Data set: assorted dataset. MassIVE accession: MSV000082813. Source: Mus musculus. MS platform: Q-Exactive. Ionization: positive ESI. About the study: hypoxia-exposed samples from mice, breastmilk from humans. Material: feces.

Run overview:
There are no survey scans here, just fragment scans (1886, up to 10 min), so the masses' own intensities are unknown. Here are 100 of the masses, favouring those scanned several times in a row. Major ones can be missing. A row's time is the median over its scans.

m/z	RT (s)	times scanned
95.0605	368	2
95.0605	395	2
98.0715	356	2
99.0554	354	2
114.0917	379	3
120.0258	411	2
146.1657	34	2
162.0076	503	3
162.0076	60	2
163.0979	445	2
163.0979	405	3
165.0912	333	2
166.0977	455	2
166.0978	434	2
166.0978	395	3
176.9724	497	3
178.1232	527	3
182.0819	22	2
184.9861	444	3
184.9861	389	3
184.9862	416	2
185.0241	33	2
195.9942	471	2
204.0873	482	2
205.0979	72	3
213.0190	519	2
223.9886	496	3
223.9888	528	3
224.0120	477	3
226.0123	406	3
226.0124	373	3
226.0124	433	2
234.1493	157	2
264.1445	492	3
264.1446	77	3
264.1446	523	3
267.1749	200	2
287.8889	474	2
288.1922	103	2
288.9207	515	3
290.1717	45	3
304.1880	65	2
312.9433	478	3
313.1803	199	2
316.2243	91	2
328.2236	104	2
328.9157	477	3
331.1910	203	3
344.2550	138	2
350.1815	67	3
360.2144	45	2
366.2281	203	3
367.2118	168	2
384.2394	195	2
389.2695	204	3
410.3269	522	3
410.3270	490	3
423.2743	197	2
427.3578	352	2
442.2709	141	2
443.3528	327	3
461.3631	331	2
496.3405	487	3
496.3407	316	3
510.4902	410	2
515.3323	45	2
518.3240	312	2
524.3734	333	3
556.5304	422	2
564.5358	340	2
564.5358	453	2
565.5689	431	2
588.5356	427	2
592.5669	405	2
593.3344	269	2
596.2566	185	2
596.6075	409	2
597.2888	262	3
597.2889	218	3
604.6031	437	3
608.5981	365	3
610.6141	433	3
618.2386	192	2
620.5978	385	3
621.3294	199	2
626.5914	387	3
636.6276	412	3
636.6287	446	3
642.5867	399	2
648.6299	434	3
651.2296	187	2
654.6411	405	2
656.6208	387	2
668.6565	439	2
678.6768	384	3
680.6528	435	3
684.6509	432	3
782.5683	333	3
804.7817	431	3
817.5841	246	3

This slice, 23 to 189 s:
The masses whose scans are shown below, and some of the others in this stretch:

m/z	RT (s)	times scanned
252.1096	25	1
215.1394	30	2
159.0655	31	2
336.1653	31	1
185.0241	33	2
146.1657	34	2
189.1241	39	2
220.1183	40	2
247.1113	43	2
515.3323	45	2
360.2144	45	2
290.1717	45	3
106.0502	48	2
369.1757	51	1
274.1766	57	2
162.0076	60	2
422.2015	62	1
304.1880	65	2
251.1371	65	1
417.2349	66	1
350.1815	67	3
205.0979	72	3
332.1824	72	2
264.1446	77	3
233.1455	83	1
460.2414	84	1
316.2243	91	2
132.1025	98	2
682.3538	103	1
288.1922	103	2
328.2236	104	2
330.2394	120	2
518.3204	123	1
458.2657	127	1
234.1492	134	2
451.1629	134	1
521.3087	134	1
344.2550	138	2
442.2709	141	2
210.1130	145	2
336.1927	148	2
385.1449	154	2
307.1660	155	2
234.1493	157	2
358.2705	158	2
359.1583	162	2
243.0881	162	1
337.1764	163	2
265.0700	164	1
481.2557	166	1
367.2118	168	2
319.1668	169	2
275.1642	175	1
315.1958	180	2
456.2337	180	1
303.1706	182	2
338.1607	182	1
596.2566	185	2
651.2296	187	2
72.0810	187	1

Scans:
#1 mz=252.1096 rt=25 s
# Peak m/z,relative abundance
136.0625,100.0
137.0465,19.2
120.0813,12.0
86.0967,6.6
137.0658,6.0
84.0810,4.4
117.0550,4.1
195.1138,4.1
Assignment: Tentatively Deoxyadenosine, Nc1ncnc2c1ncn2C1CC(O)C(CO)O1 (C10H13N5O3, [M+H]+). (p = 0.68).
Peak formulas, by exact mass: 137.0465 C5H5N4O+; 136.0625 C5H6N5+; 120.0813 C8H10N+; 117.0550 C5H9O3+; 84.0810 C5H10N+
Ranked candidates for C10H13N5O3 [M+H]+: Deoxyadenosine, Nc1ncnc2c1ncn2C1CC(O)C(CO)O1: 0.68; something else: 0.32

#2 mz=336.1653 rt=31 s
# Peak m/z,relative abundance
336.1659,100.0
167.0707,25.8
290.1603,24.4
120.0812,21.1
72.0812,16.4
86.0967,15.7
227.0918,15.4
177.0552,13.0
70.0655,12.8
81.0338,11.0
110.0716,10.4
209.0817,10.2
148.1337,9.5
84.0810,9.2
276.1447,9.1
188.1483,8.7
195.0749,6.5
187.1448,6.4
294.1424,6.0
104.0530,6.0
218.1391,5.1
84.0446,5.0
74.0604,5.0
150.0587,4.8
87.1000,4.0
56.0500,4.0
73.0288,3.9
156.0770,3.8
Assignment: Precursor loses CH2O2 to 290.1603, C2H4O2 to 276.1447. Ranked ion formulas (unconfirmed): C14H26NO8+, score 0.88. If C14H26NO8+: assigned product ions: 290.1603 C13H24NO6+, 276.1447 C12H22NO6+, 227.0918 C11H15O5+, 218.1391 C10H20NO4+, 209.0817 C11H13O4+, 177.0552 C10H9O3+, 167.0707 C9H11O3+, 148.1337 C7H18NO2+, 120.0812 C8H10N+, 86.0967 C5H12N+, 84.0810 C5H10N+, 84.0446 C4H6NO+, 81.0338 C5H5O+, 74.0604 C3H8NO+, 73.0288 C3H5O2+, 72.0812 C4H10N+, 70.0655 C4H8N+, 56.0500 C3H6N+. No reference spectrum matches.

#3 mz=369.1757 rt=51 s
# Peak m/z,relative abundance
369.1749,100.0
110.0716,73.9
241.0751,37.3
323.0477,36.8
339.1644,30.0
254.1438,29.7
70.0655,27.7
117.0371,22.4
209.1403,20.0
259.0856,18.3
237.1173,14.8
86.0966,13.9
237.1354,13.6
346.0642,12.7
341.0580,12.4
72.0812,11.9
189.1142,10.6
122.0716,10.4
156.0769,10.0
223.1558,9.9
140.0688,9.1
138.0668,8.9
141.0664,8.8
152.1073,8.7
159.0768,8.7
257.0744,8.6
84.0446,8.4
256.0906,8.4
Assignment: Ion C14H26N4NaO6+, likely [M+Na]+ of C14H26N4O6; structure open. Another ion of the same compound would help confirm this. (p = 0.76).
Peak formulas, by exact mass: 369.1749 C14H26N4NaO6+ precursor; 339.1644 C13H24N4NaO5+ loss of CH2O; 257.0744 C8H14N2NaO6+; 256.0906 C8H15N3NaO5+; 237.1354 C11H17N4O2+; 223.1558 C11H19N4O+; 209.1403 C10H17N4O+; 189.1142 C10H13N4+; 159.0768 C6H11N2O3+; 156.0769 C6H10N3O2+; 152.1073 C9H14NO+; 141.0664 C6H9N2O2+; 140.0688 C5H11NNaO2+; 138.0668 C6H8N3O+; 122.0716 C6H8N3+; 110.0716 C5H8N3+; 86.0966 C5H12N+; 84.0446 C4H6NO+; 72.0812 C4H10N+; 70.0655 C4H8N+

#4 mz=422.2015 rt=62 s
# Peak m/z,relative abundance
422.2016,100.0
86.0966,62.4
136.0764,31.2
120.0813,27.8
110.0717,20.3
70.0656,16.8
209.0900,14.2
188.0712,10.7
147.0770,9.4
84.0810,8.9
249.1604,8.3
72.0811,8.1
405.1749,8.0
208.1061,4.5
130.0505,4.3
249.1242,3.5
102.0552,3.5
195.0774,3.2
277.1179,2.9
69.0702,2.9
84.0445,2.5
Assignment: Precursor loses NH3 to 405.1749. Fragments with one fitting formula: 147.0770 C5H11N2O3+, 136.0764 C8H10NO+, 130.0505 C5H8NO3+, 120.0813 C8H10N+, 110.0717 C5H8N3+, 102.0552 C4H8NO2+, 86.0966 C5H12N+, 84.0810 C5H10N+, 72.0811 C4H10N+, 70.0656 C4H8N+. Formula: undetermined. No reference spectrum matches.

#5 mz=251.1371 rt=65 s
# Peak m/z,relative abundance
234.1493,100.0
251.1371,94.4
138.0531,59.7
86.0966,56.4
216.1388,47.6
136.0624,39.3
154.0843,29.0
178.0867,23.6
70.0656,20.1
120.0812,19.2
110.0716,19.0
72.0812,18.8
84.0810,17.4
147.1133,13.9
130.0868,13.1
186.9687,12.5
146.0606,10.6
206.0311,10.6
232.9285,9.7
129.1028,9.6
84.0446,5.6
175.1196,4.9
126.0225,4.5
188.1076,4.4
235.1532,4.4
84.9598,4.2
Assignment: Tentative composition C11H20N2NaO3+. (p = 0.72).
Peak formulas, by exact mass: 251.1371 C11H20N2NaO3+ precursor; 178.0867 C10H12NO2+; 154.0843 C6H13NNaO2+ loss of C5H7NO; 147.1133 C6H15N2O2+; 146.0606 C9H8NO+; 138.0531 C5H9NNaO2+; 130.0868 C6H12NO2+; 129.1028 C6H13N2O+; 120.0812 C8H10N+; 86.0966 C5H12N+; 84.0810 C5H10N+; 84.0446 C4H6NO+; 72.0812 C4H10N+; 70.0656 C4H8N+

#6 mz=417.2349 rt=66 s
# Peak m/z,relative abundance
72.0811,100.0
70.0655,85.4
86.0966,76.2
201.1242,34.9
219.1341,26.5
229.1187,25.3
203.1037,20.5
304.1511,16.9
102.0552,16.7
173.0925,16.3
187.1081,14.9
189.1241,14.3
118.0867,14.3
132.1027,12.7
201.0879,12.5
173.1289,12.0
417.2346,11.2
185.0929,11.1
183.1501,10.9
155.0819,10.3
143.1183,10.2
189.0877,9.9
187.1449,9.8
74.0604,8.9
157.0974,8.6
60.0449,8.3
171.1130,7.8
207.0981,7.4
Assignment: Ion C18H33N4O7+, likely [M+H]+ of C18H32N4O7; structure open. (p = 0.90).
Peak formulas, by exact mass: 417.2346 C18H33N4O7+ precursor; 304.1511 C12H22N3O6+; 229.1187 C10H17N2O4+; 219.1341 C9H19N2O4+; 207.0981 C7H15N2O5+; 203.1037 C8H15N2O4+; 201.1242 C9H17N2O3+; 201.0879 C8H13N2O4+; 189.1241 C8H17N2O3+; 189.0877 C7H13N2O4+; 187.1449 C9H19N2O2+; 187.1081 C8H15N2O3+; 185.0929 C8H13N2O3+; 183.1501 C10H19N2O+; 173.1289 C8H17N2O2+; 173.0925 C7H13N2O3+; 171.1130 C8H15N2O2+; 157.0974 C7H13N2O2+; 155.0819 C7H11N2O2+; 143.1183 C7H15N2O+; 132.1027 C6H14NO2+; 118.0867 C5H12NO2+; 102.0552 C4H8NO2+; 86.0966 C5H12N+; 74.0604 C3H8NO+; 72.0811 C4H10N+; 70.0655 C4H8N+; 60.0449 C2H6NO+

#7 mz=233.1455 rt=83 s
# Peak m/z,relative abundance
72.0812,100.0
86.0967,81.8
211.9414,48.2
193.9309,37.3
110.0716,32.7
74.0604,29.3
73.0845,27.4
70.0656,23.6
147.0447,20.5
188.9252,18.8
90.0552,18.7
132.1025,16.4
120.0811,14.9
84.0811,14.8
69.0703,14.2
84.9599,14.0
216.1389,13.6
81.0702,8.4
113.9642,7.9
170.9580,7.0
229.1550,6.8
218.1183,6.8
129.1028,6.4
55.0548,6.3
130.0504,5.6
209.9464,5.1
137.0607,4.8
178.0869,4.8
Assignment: Fragments with one fitting formula: 129.1028 C6H13N2O+, 70.0656 C4H8N+. Formula: undetermined. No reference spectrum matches.

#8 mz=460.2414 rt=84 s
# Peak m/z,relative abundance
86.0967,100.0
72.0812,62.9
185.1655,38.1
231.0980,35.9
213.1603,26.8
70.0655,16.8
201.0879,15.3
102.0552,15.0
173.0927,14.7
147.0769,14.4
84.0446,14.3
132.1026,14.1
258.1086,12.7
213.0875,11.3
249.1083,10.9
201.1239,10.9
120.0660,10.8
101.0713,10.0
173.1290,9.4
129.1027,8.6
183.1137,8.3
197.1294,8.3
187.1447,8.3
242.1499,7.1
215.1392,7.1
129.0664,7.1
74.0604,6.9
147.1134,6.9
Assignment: Ion C19H34N5O8+, likely [M+H]+ of C19H33N5O8; structure open. (p = 0.85).
Peak formulas, by exact mass: 258.1086 C10H16N3O5+; 249.1083 C9H17N2O6+; 242.1499 C11H20N3O3+; 231.0980 C9H15N2O5+; 215.1392 C10H19N2O3+; 213.1603 C11H21N2O2+; 213.0875 C9H13N2O4+; 201.1239 C9H17N2O3+; 201.0879 C8H13N2O4+; 197.1294 C10H17N2O2+; 187.1447 C9H19N2O2+; 185.1655 C10H21N2O+; 183.1137 C9H15N2O2+; 173.1290 C8H17N2O2+; 173.0927 C7H13N2O3+; 147.1134 C6H15N2O2+; 147.0769 C5H11N2O3+; 132.1026 C6H14NO2+; 129.1027 C6H13N2O+; 129.0664 C5H9N2O2+; 120.0660 C4H10NO3+; 102.0552 C4H8NO2+; 101.0713 C4H9N2O+; 86.0967 C5H12N+; 84.0446 C4H6NO+; 74.0604 C3H8NO+; 72.0812 C4H10N+; 70.0655 C4H8N+

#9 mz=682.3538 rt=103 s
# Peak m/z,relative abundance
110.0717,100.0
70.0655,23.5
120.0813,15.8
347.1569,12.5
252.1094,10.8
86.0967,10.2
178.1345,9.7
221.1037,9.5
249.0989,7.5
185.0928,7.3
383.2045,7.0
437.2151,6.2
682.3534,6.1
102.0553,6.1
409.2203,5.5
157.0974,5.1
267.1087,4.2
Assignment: Ion C29H48N9O10+, likely [M+H]+ of C29H47N9O10; structure open. (p = 0.90). Likely class: Polypeptides.
Peak formulas, by exact mass: 682.3534 C29H48N9O10+ precursor; 347.1569 C13H23N4O7+; 249.0989 C11H13N4O3+; 221.1037 C10H13N4O2+; 185.0928 C8H13N2O3+; 178.1345 C10H16N3+; 157.0974 C7H13N2O2+; 120.0813 C8H10N+; 110.0717 C5H8N3+; 102.0553 C4H8NO2+; 86.0967 C5H12N+; 70.0655 C4H8N+

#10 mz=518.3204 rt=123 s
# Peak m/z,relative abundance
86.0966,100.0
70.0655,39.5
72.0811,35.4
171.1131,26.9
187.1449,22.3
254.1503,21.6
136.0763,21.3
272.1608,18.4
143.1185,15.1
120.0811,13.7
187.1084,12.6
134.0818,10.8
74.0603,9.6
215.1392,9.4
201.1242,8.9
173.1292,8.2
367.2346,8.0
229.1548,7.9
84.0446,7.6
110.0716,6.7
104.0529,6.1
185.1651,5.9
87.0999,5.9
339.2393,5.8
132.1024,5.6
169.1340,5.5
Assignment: Tentative composition C23H44N5O8+. (p = 0.52).
Peak formulas, by exact mass: 272.1608 C12H22N3O4+; 254.1503 C12H20N3O3+; 229.1548 C11H21N2O3+; 215.1392 C10H19N2O3+; 201.1242 C9H17N2O3+; 187.1449 C9H19N2O2+; 187.1084 C8H15N2O3+; 185.1651 C10H21N2O+; 173.1292 C8H17N2O2+; 171.1131 C8H15N2O2+; 169.1340 C9H17N2O+; 143.1185 C7H15N2O+; 136.0763 C8H10NO+; 134.0818 C5H12NO3+; 132.1024 C6H14NO2+; 120.0811 C8H10N+; 110.0716 C5H8N3+; 86.0966 C5H12N+; 84.0446 C4H6NO+; 74.0603 C3H8NO+; 72.0811 C4H10N+; 70.0655 C4H8N+

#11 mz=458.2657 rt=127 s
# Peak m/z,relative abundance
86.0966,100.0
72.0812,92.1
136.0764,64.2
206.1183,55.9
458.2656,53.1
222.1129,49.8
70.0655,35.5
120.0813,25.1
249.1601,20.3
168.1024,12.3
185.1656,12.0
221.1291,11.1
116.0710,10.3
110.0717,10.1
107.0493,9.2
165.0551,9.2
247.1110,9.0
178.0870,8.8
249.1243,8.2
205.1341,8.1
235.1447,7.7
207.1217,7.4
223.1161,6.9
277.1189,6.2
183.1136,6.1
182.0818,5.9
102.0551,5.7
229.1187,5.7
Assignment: Ranked ion formulas (unconfirmed): C25H36N3O5+, score 0.87. The first would be C25H35N3O5 as [M+H]+. If C25H36N3O5+: fragment formulas: 277.1189 C14H17N2O4+, 249.1601 C14H21N2O2+, 249.1243 C13H17N2O3+, 235.1447 C13H19N2O2+, 229.1187 C10H17N2O4+, 222.1129 C12H16NO3+, 221.1291 C12H17N2O2+, 206.1183 C12H16NO2+, 205.1341 C12H17N2O+, 185.1656 C10H21N2O+, 183.1136 C9H15N2O2+, 182.0818 C9H12NO3+, 178.0870 C10H12NO2+, 168.1024 C9H14NO2+, 165.0551 C9H9O3+, 136.0764 C8H10NO+, 120.0813 C8H10N+, 116.0710 C5H10NO2+, 110.0717 C5H8N3+, 107.0493 C7H7O+, 102.0551 C4H8NO2+, 86.0966 C5H12N+, 72.0812 C4H10N+, 70.0655 C4H8N+. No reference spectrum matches.

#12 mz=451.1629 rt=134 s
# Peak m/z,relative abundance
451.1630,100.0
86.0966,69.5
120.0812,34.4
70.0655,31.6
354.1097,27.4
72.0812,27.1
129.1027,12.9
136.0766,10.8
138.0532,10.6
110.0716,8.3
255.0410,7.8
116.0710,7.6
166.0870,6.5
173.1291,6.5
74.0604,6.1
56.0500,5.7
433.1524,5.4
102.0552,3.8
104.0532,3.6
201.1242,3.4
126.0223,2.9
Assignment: Fragments with one fitting formula: 173.1291 C8H17N2O2+, 136.0766 C8H10NO+, 129.1027 C6H13N2O+, 120.0812 C8H10N+, 116.0710 C5H10NO2+, 110.0716 C5H8N3+, 102.0552 C4H8NO2+, 86.0966 C5H12N+, 74.0604 C3H8NO+, 72.0812 C4H10N+, 70.0655 C4H8N+, 56.0500 C3H6N+. Ranked ion formulas (unconfirmed): C23H23N4O6+, score 0.16. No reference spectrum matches.

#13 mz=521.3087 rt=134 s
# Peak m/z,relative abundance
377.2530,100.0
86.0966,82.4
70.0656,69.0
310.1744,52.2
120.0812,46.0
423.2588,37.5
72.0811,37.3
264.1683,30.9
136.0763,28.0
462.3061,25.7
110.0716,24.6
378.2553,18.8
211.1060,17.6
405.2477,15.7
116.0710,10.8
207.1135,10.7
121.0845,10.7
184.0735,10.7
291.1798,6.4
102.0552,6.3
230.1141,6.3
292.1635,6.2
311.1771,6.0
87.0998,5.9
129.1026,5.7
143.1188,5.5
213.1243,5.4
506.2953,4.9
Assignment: Fragments with one fitting formula: 143.1188 C7H15N2O+, 136.0763 C8H10NO+, 129.1026 C6H13N2O+, 120.0812 C8H10N+, 116.0710 C5H10NO2+, 110.0716 C5H8N3+, 102.0552 C4H8NO2+, 86.0966 C5H12N+, 72.0811 C4H10N+, 70.0656 C4H8N+. Formula: undetermined. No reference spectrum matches.

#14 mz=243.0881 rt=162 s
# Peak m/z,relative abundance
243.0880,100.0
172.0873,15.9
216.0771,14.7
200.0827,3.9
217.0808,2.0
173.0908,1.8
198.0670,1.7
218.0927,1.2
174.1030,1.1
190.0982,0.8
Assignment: C12H10N4O2, seen as [M+H]+. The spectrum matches lumichrome, Cc1cc2nc3nc(O)nc(O)c3nc2cc1C (MSI level 2).
Peak formulas, by exact mass: 243.0880 C12H11N4O2+ precursor; 216.0771 C11H10N3O2+ loss of HCN; 200.0827 C11H10N3O+ loss of HNCO; 198.0670 C11H8N3O+ loss of CH3NO; 172.0873 C10H10N3+ loss of C2HNO2

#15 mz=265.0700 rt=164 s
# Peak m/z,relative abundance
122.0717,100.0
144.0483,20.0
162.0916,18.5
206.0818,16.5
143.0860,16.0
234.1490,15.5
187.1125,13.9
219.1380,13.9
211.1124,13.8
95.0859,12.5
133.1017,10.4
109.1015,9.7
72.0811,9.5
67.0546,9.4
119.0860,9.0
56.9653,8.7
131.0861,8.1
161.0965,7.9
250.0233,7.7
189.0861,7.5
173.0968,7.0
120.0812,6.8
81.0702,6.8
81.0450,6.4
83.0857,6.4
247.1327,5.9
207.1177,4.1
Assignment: Appears at about the same time as scan 14, and the two masses fit one molecule, C12H10N4O2, as [M+H]+ there and [M+Na]+ here. So this ion is probably C12H10N4NaO2+.

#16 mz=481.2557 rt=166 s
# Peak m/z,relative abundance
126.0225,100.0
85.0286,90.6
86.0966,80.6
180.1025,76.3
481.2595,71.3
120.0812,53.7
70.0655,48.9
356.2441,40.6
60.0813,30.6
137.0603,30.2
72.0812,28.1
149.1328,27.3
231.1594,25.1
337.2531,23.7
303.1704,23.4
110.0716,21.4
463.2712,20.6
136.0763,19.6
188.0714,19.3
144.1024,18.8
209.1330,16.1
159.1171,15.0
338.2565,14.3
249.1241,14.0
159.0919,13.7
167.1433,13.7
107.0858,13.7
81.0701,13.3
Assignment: Ion C21H41N2O8S+, likely [M+H]+ of C21H40N2O8S; structure open. (p = 0.89).
Peak formulas, by exact mass: 481.2595 C21H41N2O8S+ precursor; 356.2441 C19H34NO5+; 338.2565 C19H34N2O3+•; 337.2531 C16H37N2O3S+; 249.1241 C13H17N2O3+; 231.1594 C12H23O4+; 188.0714 C11H10NO2+; 180.1025 C10H14NO2+; 167.1433 C11H19O+; 159.1171 C12H15+; 159.0919 C10H11N2+; 149.1328 C11H17+; 144.1024 C7H14NO2+; 137.0603 C8H9O2+; 136.0763 C8H10NO+; 126.0225 C2H8NO3S+; 120.0812 C8H10N+; 107.0858 C8H11+; 86.0966 C5H12N+; 85.0286 C4H5O2+; 81.0701 C6H9+; 72.0812 C4H10N+; 70.0655 C4H8N+; 60.0813 C3H10N+
Ranked candidates for C21H40N2O8S [M+H]+: C[N+](C)(C)CC(CC(=O)[O-])OC(=O)CCCCCCCCCCC(=O)NCCS(=O)(=O)O (in silico): 0.21; something else: 0.79

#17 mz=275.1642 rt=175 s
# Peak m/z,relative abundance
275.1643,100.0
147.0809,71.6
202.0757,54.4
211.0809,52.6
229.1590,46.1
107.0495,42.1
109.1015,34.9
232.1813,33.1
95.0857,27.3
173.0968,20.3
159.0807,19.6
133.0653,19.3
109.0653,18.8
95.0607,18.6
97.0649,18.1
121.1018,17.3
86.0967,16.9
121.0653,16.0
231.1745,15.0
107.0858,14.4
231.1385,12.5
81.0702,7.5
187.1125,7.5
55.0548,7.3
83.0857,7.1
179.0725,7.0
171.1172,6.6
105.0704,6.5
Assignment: Precursor loses CO2 to 231.1745, CH2O2 to 229.1590. Fragments with one fitting formula: 171.1172 C13H15+, 121.1018 C9H13+, 121.0653 C8H9O+, 109.1015 C8H13+, 109.0653 C7H9O+, 107.0858 C8H11+, 107.0495 C7H7O+, 105.0704 C8H9+, 97.0649 C6H9O+, 95.0857 C7H11+, 95.0607 C5H7N2+, 86.0967 C5H12N+, 83.0857 C6H11+, 81.0702 C6H9+, 55.0548 C4H7+. Formula: undetermined. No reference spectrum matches.

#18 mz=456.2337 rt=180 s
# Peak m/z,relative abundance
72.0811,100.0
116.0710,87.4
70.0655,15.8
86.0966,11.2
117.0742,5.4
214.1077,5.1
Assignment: Fragments with one fitting formula: 116.0710 C5H10NO2+, 86.0966 C5H12N+, 72.0811 C4H10N+, 70.0655 C4H8N+. Ranked ion formulas (unconfirmed): C21H34N3O8+, score 0.21. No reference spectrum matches.

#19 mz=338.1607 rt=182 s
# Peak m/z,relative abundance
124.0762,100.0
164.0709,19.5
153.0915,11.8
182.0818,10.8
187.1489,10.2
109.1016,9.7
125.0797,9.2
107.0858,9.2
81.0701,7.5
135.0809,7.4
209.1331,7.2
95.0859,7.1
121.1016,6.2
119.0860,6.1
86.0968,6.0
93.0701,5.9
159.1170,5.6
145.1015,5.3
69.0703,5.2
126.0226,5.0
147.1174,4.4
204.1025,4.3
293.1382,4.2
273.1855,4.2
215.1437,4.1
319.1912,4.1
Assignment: Ion C17H24NO6+, likely [M+H]+ of C17H23NO6; structure open. (p = 0.85).
Peak formulas, by exact mass: 293.1382 C16H21O5+ loss of CH3NO; 215.1437 C15H19O+; 209.1331 C16H17+; 204.1025 C12H14NO2+; 187.1489 C14H19+; 182.0818 C9H12NO3+; 164.0709 C9H10NO2+; 159.1170 C12H15+; 153.0915 C9H13O2+; 147.1174 C11H15+; 145.1015 C11H13+; 135.0809 C9H11O+; 124.0762 C7H10NO+; 121.1016 C9H13+; 119.0860 C9H11+; 109.1016 C8H13+; 107.0858 C8H11+; 95.0859 C7H11+; 93.0701 C7H9+; 86.0968 C5H12N+; 81.0701 C6H9+; 69.0703 C5H9+

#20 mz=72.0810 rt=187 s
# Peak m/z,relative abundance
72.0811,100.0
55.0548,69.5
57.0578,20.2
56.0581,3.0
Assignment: The ion is C4H10N+. (p = 1.00).
Peak formulas, by exact mass: 72.0811 C4H10N+ precursor; 55.0548 C4H7+ loss of NH3

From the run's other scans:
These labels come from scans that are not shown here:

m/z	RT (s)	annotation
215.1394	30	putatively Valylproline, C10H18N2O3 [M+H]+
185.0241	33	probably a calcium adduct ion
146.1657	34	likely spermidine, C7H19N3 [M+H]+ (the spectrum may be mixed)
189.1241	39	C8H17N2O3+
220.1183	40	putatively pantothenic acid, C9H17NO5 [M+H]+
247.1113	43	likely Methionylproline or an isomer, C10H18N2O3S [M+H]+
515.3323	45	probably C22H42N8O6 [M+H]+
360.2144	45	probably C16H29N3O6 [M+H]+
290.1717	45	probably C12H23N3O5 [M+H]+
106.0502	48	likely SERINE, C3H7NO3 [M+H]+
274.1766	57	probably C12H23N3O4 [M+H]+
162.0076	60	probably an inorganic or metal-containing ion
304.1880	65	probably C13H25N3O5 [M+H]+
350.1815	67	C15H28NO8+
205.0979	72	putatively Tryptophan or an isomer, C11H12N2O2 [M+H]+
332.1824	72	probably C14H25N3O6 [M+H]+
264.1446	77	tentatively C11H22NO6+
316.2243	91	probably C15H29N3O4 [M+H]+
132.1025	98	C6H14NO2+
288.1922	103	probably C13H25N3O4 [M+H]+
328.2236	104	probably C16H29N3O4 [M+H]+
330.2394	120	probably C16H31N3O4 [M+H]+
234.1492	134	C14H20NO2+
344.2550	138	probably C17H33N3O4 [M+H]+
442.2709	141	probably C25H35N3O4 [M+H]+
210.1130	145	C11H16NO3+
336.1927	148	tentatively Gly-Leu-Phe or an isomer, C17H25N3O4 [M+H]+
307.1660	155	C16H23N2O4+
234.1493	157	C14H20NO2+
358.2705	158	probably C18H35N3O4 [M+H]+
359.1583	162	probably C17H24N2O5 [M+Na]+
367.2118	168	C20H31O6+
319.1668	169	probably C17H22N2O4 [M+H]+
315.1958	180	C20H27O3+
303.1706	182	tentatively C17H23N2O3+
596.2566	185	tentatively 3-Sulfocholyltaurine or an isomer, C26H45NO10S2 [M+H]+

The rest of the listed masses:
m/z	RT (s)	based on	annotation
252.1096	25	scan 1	tentatively Deoxyadenosine, C10H13N5O3 [M+H]+
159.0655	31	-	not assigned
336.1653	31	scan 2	not assigned
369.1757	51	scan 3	probably C14H26N4O6 [M+Na]+
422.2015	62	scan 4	not assigned
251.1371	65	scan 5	tentatively C11H20N2NaO3+
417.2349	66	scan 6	probably C18H32N4O7 [M+H]+
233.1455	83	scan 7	not assigned
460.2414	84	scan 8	probably C19H33N5O8 [M+H]+
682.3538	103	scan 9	probably C29H47N9O10 [M+H]+
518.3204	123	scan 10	tentatively C23H44N5O8+
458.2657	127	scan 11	not assigned
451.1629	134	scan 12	not assigned
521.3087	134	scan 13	not assigned
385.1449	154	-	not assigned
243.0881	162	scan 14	putatively lumichrome, C12H10N4O2 [M+H]+
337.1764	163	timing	probably [M+H]+ of the molecule that gives 359.1583 (C17H24N2O5)
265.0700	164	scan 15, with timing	probably [M+Na]+ of the molecule that gives 243.0881 (putatively lumichrome)
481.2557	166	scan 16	probably C21H40N2O8S [M+H]+
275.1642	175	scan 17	not assigned
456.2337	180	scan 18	not assigned
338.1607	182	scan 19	probably C17H23NO6 [M+H]+
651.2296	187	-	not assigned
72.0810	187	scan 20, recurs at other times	C4H10N+ (perhaps background, or a peak's tail)

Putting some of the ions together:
- At 162 s, 2 masses probably come from one molecule, C17H24N2O5: 359.1583 [M+Na]+ and 337.1764 [M+H]+.
- At 162 s, 2 masses probably come from one molecule, putatively lumichrome (C12H10N4O2): 243.0881 [M+H]+ and 265.0700 [M+Na]+.